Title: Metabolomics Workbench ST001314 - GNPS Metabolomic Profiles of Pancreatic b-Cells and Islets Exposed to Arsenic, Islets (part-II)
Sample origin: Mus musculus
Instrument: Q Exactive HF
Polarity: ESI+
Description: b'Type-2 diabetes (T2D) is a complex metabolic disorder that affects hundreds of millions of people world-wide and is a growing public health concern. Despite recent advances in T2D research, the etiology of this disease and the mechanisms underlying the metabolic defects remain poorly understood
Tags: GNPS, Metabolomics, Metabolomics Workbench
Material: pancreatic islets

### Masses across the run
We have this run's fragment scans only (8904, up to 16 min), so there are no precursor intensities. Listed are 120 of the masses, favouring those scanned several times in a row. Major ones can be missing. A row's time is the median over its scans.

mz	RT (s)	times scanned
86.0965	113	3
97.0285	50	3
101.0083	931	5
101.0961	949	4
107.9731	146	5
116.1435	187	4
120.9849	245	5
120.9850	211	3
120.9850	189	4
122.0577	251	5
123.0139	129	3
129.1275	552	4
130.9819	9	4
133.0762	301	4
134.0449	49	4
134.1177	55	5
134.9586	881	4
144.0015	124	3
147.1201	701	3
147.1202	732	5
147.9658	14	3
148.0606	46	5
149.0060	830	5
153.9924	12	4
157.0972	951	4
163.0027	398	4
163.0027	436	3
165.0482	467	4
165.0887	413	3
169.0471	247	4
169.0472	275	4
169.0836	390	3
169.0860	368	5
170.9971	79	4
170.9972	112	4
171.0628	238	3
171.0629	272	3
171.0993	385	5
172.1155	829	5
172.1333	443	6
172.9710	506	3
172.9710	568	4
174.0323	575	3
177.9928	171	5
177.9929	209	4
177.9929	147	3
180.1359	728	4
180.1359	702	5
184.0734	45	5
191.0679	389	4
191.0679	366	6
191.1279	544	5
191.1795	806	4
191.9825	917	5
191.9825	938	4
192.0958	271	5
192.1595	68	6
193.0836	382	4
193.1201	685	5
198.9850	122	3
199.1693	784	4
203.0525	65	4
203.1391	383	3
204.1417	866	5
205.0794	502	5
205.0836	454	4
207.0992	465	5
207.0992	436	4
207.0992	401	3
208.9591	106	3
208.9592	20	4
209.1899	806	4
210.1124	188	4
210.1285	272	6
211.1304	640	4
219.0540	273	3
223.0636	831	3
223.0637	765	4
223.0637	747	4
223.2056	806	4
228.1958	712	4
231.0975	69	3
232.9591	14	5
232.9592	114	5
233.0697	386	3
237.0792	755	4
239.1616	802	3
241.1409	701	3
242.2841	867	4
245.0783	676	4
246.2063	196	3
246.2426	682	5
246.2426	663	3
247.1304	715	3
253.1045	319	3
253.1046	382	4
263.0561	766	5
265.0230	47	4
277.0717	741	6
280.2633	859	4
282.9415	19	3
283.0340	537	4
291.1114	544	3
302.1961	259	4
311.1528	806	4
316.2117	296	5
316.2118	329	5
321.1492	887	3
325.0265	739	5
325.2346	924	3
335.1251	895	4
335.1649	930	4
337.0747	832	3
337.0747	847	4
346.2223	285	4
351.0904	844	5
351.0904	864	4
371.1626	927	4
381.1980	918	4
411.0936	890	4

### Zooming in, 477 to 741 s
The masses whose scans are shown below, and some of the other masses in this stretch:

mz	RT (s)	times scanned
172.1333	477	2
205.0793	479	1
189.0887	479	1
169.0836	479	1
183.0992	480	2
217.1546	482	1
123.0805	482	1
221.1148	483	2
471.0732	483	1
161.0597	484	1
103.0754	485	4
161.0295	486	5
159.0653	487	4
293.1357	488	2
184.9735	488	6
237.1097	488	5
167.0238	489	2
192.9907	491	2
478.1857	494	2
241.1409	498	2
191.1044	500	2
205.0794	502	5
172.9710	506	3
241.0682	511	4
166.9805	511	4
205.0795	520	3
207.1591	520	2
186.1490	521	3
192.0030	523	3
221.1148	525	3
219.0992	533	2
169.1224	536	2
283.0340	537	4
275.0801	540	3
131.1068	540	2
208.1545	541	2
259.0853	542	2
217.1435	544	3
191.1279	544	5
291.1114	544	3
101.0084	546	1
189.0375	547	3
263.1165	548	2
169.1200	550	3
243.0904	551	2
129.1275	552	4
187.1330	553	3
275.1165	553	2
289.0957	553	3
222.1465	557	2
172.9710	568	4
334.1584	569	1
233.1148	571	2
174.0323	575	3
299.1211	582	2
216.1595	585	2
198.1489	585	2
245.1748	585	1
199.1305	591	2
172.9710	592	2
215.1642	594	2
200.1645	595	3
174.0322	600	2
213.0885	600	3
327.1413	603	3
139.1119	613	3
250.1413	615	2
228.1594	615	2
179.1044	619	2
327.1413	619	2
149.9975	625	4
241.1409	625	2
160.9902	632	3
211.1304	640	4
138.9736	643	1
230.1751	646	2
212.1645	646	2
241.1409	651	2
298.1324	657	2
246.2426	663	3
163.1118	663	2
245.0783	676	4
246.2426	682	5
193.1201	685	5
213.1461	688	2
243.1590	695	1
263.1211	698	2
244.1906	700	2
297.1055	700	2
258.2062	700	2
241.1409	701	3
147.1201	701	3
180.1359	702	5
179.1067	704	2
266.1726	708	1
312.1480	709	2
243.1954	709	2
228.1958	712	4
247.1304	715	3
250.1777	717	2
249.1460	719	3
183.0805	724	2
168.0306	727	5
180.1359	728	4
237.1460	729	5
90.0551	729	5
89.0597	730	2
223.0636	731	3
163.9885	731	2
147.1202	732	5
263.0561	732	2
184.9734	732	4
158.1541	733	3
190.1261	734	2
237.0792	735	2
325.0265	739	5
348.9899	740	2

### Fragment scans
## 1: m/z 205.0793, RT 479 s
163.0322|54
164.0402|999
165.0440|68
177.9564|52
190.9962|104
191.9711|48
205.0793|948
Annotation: Best ion formula, uncertain: C11H13N2S+. This spectrum alone may not be enough to confirm it. (p = 0.84).
Assigned peaks:
- 205.0793 precursor
- 164.0402 C8H8N2S+•
- 163.0322 C8H7N2S+ (C3H6 lost)
Chance of each structure for C11H12N2S [M+H]+:
- 1-methyl-2-prop-2-enylsulfanylbenzimidazole, C=CCSc1nc2ccccc2n1C: 0.15
- other: 0.85

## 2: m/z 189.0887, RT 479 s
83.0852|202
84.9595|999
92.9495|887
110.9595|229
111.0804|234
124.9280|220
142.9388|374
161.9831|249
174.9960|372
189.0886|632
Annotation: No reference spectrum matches. Formula: undetermined.

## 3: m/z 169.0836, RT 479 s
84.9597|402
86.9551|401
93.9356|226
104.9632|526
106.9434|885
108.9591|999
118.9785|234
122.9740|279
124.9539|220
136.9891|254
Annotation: Reads as inorganic or metal-containing ion. (p = 0.80)

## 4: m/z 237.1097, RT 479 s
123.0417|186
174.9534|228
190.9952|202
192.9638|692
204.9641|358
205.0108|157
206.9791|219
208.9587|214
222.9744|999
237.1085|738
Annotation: Reads as inorganic or metal-containing ion. (p = 0.80)

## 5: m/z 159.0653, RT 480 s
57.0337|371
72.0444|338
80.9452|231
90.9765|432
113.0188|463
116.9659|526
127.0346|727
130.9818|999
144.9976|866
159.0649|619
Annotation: Best ion formula, uncertain: C7H11O4+. Possibly formed in the source.

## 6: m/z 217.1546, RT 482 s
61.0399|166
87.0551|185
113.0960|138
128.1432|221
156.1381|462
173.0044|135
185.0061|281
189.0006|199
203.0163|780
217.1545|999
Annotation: Best ion formula, uncertain: C10H21N2O3+.

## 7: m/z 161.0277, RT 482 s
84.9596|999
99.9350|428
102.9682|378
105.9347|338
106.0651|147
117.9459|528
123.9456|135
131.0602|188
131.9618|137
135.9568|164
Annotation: Reads as inorganic or metal-containing ion. (p = 0.80)

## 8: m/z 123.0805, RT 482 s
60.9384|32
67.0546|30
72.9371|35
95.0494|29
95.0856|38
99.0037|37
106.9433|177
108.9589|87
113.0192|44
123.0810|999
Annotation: Ion C8H11O+, likely [M+H]+ of C8H10O; structure open.

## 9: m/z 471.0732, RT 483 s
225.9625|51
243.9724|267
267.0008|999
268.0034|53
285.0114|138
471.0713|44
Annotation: Reads as siloxane background ion. (p = 0.95)

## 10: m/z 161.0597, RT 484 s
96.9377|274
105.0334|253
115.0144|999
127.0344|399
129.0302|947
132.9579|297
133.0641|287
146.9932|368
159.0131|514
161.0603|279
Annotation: Best ion formula, uncertain: C10H9O2+. Much of the strong signal is not assigned to this ion.

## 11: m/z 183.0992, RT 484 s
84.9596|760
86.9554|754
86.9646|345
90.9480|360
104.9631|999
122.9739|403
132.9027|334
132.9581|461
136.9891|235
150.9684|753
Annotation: Reads as inorganic or metal-containing ion. (p = 0.80)

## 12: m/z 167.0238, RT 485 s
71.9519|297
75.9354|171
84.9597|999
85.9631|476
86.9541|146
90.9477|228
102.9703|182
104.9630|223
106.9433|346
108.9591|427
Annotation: Reads as inorganic or metal-containing ion. (p = 0.80)

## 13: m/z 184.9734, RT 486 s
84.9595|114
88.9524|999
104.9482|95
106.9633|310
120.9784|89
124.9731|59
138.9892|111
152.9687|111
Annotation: Reads as inorganic or metal-containing ion. (p = 0.80)

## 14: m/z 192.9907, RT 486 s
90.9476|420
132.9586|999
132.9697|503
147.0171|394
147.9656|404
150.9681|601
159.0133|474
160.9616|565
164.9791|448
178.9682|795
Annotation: Reads as inorganic or metal-containing ion. (p = 0.80)

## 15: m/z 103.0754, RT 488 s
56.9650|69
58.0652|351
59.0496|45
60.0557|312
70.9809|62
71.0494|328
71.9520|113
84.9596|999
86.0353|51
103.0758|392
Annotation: Ion C5H11O2+, likely [M+H]+ of C5H10O2; structure open. Much of the strong signal is not assigned to this ion.

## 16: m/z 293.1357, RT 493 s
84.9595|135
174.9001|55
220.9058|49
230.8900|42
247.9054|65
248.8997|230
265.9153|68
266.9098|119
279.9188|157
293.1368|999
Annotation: Reads as inorganic or metal-containing ion. (p = 0.80)

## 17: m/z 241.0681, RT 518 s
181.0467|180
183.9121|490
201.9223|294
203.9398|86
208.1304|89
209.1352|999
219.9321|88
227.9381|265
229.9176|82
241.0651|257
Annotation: Ion formula C9H14NaO6+; adduct and structure open. This scan alone may not settle the call. Much of the strong signal is not assigned to this ion.

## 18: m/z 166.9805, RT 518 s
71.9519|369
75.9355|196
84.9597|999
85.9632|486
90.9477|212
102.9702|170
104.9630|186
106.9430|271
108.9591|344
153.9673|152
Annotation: Reads as inorganic or metal-containing ion. (p = 0.80)

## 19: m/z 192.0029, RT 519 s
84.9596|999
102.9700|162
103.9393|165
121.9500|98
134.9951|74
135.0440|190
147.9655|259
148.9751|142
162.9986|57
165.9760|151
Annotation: Reads as inorganic or metal-containing ion. (p = 0.80)

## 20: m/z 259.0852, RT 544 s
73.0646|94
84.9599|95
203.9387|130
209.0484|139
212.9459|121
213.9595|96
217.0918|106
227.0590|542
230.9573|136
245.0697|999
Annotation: Reads as metal adduct ion. (p = 0.89)

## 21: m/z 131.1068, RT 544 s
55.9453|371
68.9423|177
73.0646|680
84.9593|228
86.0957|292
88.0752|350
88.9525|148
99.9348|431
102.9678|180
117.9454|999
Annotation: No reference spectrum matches. Formula: undetermined.

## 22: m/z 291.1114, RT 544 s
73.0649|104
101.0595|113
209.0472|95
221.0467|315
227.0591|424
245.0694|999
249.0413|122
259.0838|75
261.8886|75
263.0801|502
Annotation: Reads as metal adduct ion. (p = 0.51)

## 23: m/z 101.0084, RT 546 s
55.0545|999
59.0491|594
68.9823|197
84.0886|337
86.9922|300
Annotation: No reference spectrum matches. Formula: undetermined. Losses from the precursor: CH4O to 68.9823.

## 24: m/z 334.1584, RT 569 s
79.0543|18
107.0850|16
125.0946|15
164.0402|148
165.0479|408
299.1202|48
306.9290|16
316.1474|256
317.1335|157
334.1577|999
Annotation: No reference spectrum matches. Formula: undetermined. Losses from the precursor: H2O to 316.1474, H2O + NH3 to 299.1202.

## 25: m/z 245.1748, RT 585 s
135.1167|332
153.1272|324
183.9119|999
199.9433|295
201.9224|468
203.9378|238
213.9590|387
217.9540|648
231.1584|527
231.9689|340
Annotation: Ion formula C13H25O4+; adduct and structure open. This scan alone may not settle the call. Much of the strong signal is not assigned to this ion.

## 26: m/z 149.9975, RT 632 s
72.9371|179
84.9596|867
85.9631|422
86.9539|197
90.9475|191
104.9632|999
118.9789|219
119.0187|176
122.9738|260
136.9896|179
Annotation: Reads as inorganic or metal-containing ion. (p = 0.80)

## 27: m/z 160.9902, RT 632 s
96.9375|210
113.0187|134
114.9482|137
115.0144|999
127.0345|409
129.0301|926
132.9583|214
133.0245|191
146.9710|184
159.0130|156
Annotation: Reads as magnesium adduct ion (MgC7H5OS+). (p = 0.63)

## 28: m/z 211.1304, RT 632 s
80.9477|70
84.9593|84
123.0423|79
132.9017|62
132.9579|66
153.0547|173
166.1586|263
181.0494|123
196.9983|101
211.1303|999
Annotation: Best ion formula, uncertain: C10H20NaO3+.

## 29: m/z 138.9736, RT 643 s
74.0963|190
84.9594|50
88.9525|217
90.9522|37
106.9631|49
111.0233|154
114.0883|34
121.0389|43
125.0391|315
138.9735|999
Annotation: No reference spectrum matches. Formula: undetermined.

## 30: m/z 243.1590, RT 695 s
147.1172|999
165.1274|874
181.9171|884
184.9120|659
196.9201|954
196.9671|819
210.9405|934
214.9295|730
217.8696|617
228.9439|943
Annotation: Best ion formula, uncertain: C13H23O4+.

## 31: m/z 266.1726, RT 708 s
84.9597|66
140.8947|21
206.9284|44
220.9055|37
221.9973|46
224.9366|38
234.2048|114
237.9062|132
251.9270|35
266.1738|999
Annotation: Ion formula C13H25NNaO3+; adduct and structure open. Another ion of the same compound would help confirm this.

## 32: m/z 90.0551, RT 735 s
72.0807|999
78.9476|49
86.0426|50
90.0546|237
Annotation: Best ion formula, uncertain: C3H8NO2+. Much of the strong signal is not assigned to this ion.

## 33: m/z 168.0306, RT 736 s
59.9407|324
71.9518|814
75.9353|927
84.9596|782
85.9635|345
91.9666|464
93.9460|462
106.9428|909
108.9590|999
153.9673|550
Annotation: Reads as inorganic or metal-containing ion. (p = 0.80)

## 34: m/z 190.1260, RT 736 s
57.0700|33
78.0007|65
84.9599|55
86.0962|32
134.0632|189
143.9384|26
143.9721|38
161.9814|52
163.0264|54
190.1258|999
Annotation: Best ion formula, uncertain: C9H20NOS+. (p = 0.82).
Assigned peaks:
- 190.1258 precursor
- 134.0632 C5H12NOS+ (C4H8 lost)
- 86.0962 C5H12N+ (C4H8OS lost)
- 78.0007 CH4NOS+ (C8H16 lost)
- 57.0700 C4H9+ (C5H11NOS lost)

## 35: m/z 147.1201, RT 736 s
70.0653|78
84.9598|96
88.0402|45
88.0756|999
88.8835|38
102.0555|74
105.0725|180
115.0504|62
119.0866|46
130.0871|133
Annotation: Best ion formula, uncertain: C8H19S+. Much of the strong signal is not assigned to this ion.

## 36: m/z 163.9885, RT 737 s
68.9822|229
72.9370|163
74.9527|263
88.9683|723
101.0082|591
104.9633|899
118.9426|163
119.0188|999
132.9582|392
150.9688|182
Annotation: Reads as inorganic or metal-containing ion. (p = 0.80)

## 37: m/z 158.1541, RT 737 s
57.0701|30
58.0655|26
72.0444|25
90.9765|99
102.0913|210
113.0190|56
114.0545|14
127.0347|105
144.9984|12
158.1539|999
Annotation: Best ion formula, uncertain: C9H20NO+. (p = 0.67).
Assigned peaks:
- 158.1539 precursor
- 102.0913 C5H12NO+ (C4H8 lost)
- 72.0444 C3H6NO+ (C6H14 lost)
- 58.0655 C3H8N+ (C6H12O lost)
- 57.0701 C4H9+ (C5H11NO lost)

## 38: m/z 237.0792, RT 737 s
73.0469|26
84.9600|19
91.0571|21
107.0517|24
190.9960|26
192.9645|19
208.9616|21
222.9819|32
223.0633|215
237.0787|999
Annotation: Reads as siloxane background ion. (p = 0.95)

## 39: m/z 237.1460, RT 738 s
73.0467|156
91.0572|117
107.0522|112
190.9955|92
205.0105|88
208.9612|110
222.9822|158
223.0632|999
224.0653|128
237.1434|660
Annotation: Reads as siloxane background ion. (p = 0.95)

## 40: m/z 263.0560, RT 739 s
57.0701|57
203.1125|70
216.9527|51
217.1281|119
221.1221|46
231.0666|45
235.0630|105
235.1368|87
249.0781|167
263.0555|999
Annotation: Reads as inorganic or metal-containing ion. This scan alone may not settle the call. (p = 0.78)

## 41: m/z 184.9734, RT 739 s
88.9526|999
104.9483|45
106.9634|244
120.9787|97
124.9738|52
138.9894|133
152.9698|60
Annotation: Reads as inorganic or metal-containing ion. (p = 0.80)

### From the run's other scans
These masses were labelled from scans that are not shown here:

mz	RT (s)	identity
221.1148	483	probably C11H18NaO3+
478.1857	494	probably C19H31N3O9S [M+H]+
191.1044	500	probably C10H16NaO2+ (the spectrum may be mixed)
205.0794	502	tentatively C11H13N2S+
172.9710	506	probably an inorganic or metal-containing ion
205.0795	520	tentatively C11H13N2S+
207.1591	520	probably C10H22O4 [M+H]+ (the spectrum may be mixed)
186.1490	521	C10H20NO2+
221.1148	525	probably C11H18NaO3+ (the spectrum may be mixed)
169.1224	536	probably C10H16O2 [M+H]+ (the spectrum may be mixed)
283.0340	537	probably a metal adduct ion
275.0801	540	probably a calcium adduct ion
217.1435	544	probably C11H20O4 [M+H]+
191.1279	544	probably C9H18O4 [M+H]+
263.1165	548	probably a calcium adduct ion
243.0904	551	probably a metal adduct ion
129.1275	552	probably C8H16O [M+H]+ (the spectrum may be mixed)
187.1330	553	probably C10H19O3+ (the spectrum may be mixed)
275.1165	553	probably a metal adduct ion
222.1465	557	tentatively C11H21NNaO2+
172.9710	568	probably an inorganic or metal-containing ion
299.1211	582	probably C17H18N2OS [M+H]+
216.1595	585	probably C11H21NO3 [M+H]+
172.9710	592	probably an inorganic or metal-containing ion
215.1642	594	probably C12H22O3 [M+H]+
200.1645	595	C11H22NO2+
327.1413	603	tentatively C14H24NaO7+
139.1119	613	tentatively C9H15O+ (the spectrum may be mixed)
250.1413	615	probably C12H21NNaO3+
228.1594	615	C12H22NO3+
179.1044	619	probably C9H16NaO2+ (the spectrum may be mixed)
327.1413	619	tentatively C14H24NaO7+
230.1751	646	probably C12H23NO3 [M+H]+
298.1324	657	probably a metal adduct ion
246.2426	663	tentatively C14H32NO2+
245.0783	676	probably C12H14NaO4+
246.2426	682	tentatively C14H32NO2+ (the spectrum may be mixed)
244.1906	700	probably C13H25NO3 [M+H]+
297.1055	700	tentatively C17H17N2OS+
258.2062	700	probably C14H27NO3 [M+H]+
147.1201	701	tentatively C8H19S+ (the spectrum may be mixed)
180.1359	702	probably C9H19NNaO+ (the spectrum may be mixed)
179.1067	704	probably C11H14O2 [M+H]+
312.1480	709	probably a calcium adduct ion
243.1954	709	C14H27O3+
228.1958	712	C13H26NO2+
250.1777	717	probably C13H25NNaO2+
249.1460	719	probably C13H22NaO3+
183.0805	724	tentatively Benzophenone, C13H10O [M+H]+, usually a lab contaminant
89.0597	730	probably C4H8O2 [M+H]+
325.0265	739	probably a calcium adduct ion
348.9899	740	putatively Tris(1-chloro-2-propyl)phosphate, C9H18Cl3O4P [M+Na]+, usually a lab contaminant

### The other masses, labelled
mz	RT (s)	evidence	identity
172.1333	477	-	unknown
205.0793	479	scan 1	tentatively C11H13N2S+
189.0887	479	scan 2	unknown
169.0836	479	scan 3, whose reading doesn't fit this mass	unknown
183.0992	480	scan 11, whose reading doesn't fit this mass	unknown
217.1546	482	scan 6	tentatively C10H21N2O3+
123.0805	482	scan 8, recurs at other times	probably C8H10O [M+H]+ (perhaps background, or a peak's tail)
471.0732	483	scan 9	probably a siloxane background ion
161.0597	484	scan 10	tentatively C10H9O2+ (the spectrum may be mixed)
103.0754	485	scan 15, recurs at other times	probably C5H10O2 [M+H]+ (the spectrum may be mixed) (perhaps background, or a peak's tail)
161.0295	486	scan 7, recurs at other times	probably an inorganic or metal-containing ion (perhaps background, or a peak's tail)
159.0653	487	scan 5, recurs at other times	tentatively C7H11O4+ (perhaps background, or a peak's tail)
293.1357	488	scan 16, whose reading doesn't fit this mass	unknown
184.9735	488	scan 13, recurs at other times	probably an inorganic or metal-containing ion (perhaps background, or a peak's tail)
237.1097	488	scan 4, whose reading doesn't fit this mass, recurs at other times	unknown (perhaps background, or a peak's tail)
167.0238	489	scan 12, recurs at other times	probably an inorganic or metal-containing ion (perhaps background, or a peak's tail)
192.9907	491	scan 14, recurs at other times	probably an inorganic or metal-containing ion (perhaps background, or a peak's tail)
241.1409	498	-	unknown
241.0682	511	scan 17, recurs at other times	probably C9H14NaO6+ (the spectrum may be mixed) (perhaps background, or a peak's tail)
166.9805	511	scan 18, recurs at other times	probably an inorganic or metal-containing ion (perhaps background, or a peak's tail)
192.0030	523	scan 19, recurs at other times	probably an inorganic or metal-containing ion (perhaps background, or a peak's tail)
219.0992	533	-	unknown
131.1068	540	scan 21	unknown
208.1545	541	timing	probably [M+NH4]+ of the molecule that gives 191.1279 (C9H18O4)
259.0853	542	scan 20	probably a metal adduct ion
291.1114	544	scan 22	probably a metal adduct ion
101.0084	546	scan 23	unknown
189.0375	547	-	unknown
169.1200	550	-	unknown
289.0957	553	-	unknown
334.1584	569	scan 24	unknown
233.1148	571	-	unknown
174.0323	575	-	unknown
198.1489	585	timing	probably [M+H-H2O]+ of the molecule that gives 216.1595 (C11H21NO3)
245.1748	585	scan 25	probably C13H25O4+ (the spectrum may be mixed)
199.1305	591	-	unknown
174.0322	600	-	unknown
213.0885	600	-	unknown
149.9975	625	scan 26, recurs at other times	probably an inorganic or metal-containing ion (perhaps background, or a peak's tail)
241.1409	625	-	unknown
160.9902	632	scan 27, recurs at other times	probably a magnesium adduct ion (perhaps background, or a peak's tail)
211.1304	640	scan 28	tentatively C10H20NaO3+
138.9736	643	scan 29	unknown
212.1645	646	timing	probably [M+H-H2O]+ of the molecule that gives 230.1751 (C12H23NO3)
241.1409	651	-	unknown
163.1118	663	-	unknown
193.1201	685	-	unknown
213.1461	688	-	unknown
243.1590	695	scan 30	tentatively C13H23O4+
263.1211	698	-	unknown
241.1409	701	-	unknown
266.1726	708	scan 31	probably C13H25NNaO3+
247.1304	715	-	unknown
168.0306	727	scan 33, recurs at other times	probably an inorganic or metal-containing ion (perhaps background, or a peak's tail)
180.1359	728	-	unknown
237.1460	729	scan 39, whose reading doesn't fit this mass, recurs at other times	unknown (perhaps background, or a peak's tail)
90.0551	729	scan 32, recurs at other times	tentatively C3H8NO2+ (the spectrum may be mixed) (perhaps background, or a peak's tail)
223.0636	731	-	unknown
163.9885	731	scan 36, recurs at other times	probably an inorganic or metal-containing ion (perhaps background, or a peak's tail)
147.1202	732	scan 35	tentatively C8H19S+ (the spectrum may be mixed)
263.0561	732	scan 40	probably an inorganic or metal-containing ion
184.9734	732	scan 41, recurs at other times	probably an inorganic or metal-containing ion (perhaps background, or a peak's tail)
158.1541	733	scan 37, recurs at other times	tentatively C9H20NO+ (perhaps background, or a peak's tail)
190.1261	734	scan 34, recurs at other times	tentatively C9H20NOS+ (perhaps background, or a peak's tail)
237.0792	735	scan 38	probably a siloxane background ion

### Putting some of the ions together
- At 544 s, 2 masses probably come from one molecule, C9H18O4: 191.1279 [M+H]+ and 208.1545 [M+NH4]+.
- At 585 s, 2 masses probably come from one molecule, C11H21NO3: 216.1595 [M+H]+ and 198.1489 [M+H-H2O]+.
- At 646 s, 2 masses probably come from one molecule, C12H23NO3: 230.1751 [M+H]+ and 212.1645 [M+H-H2O]+.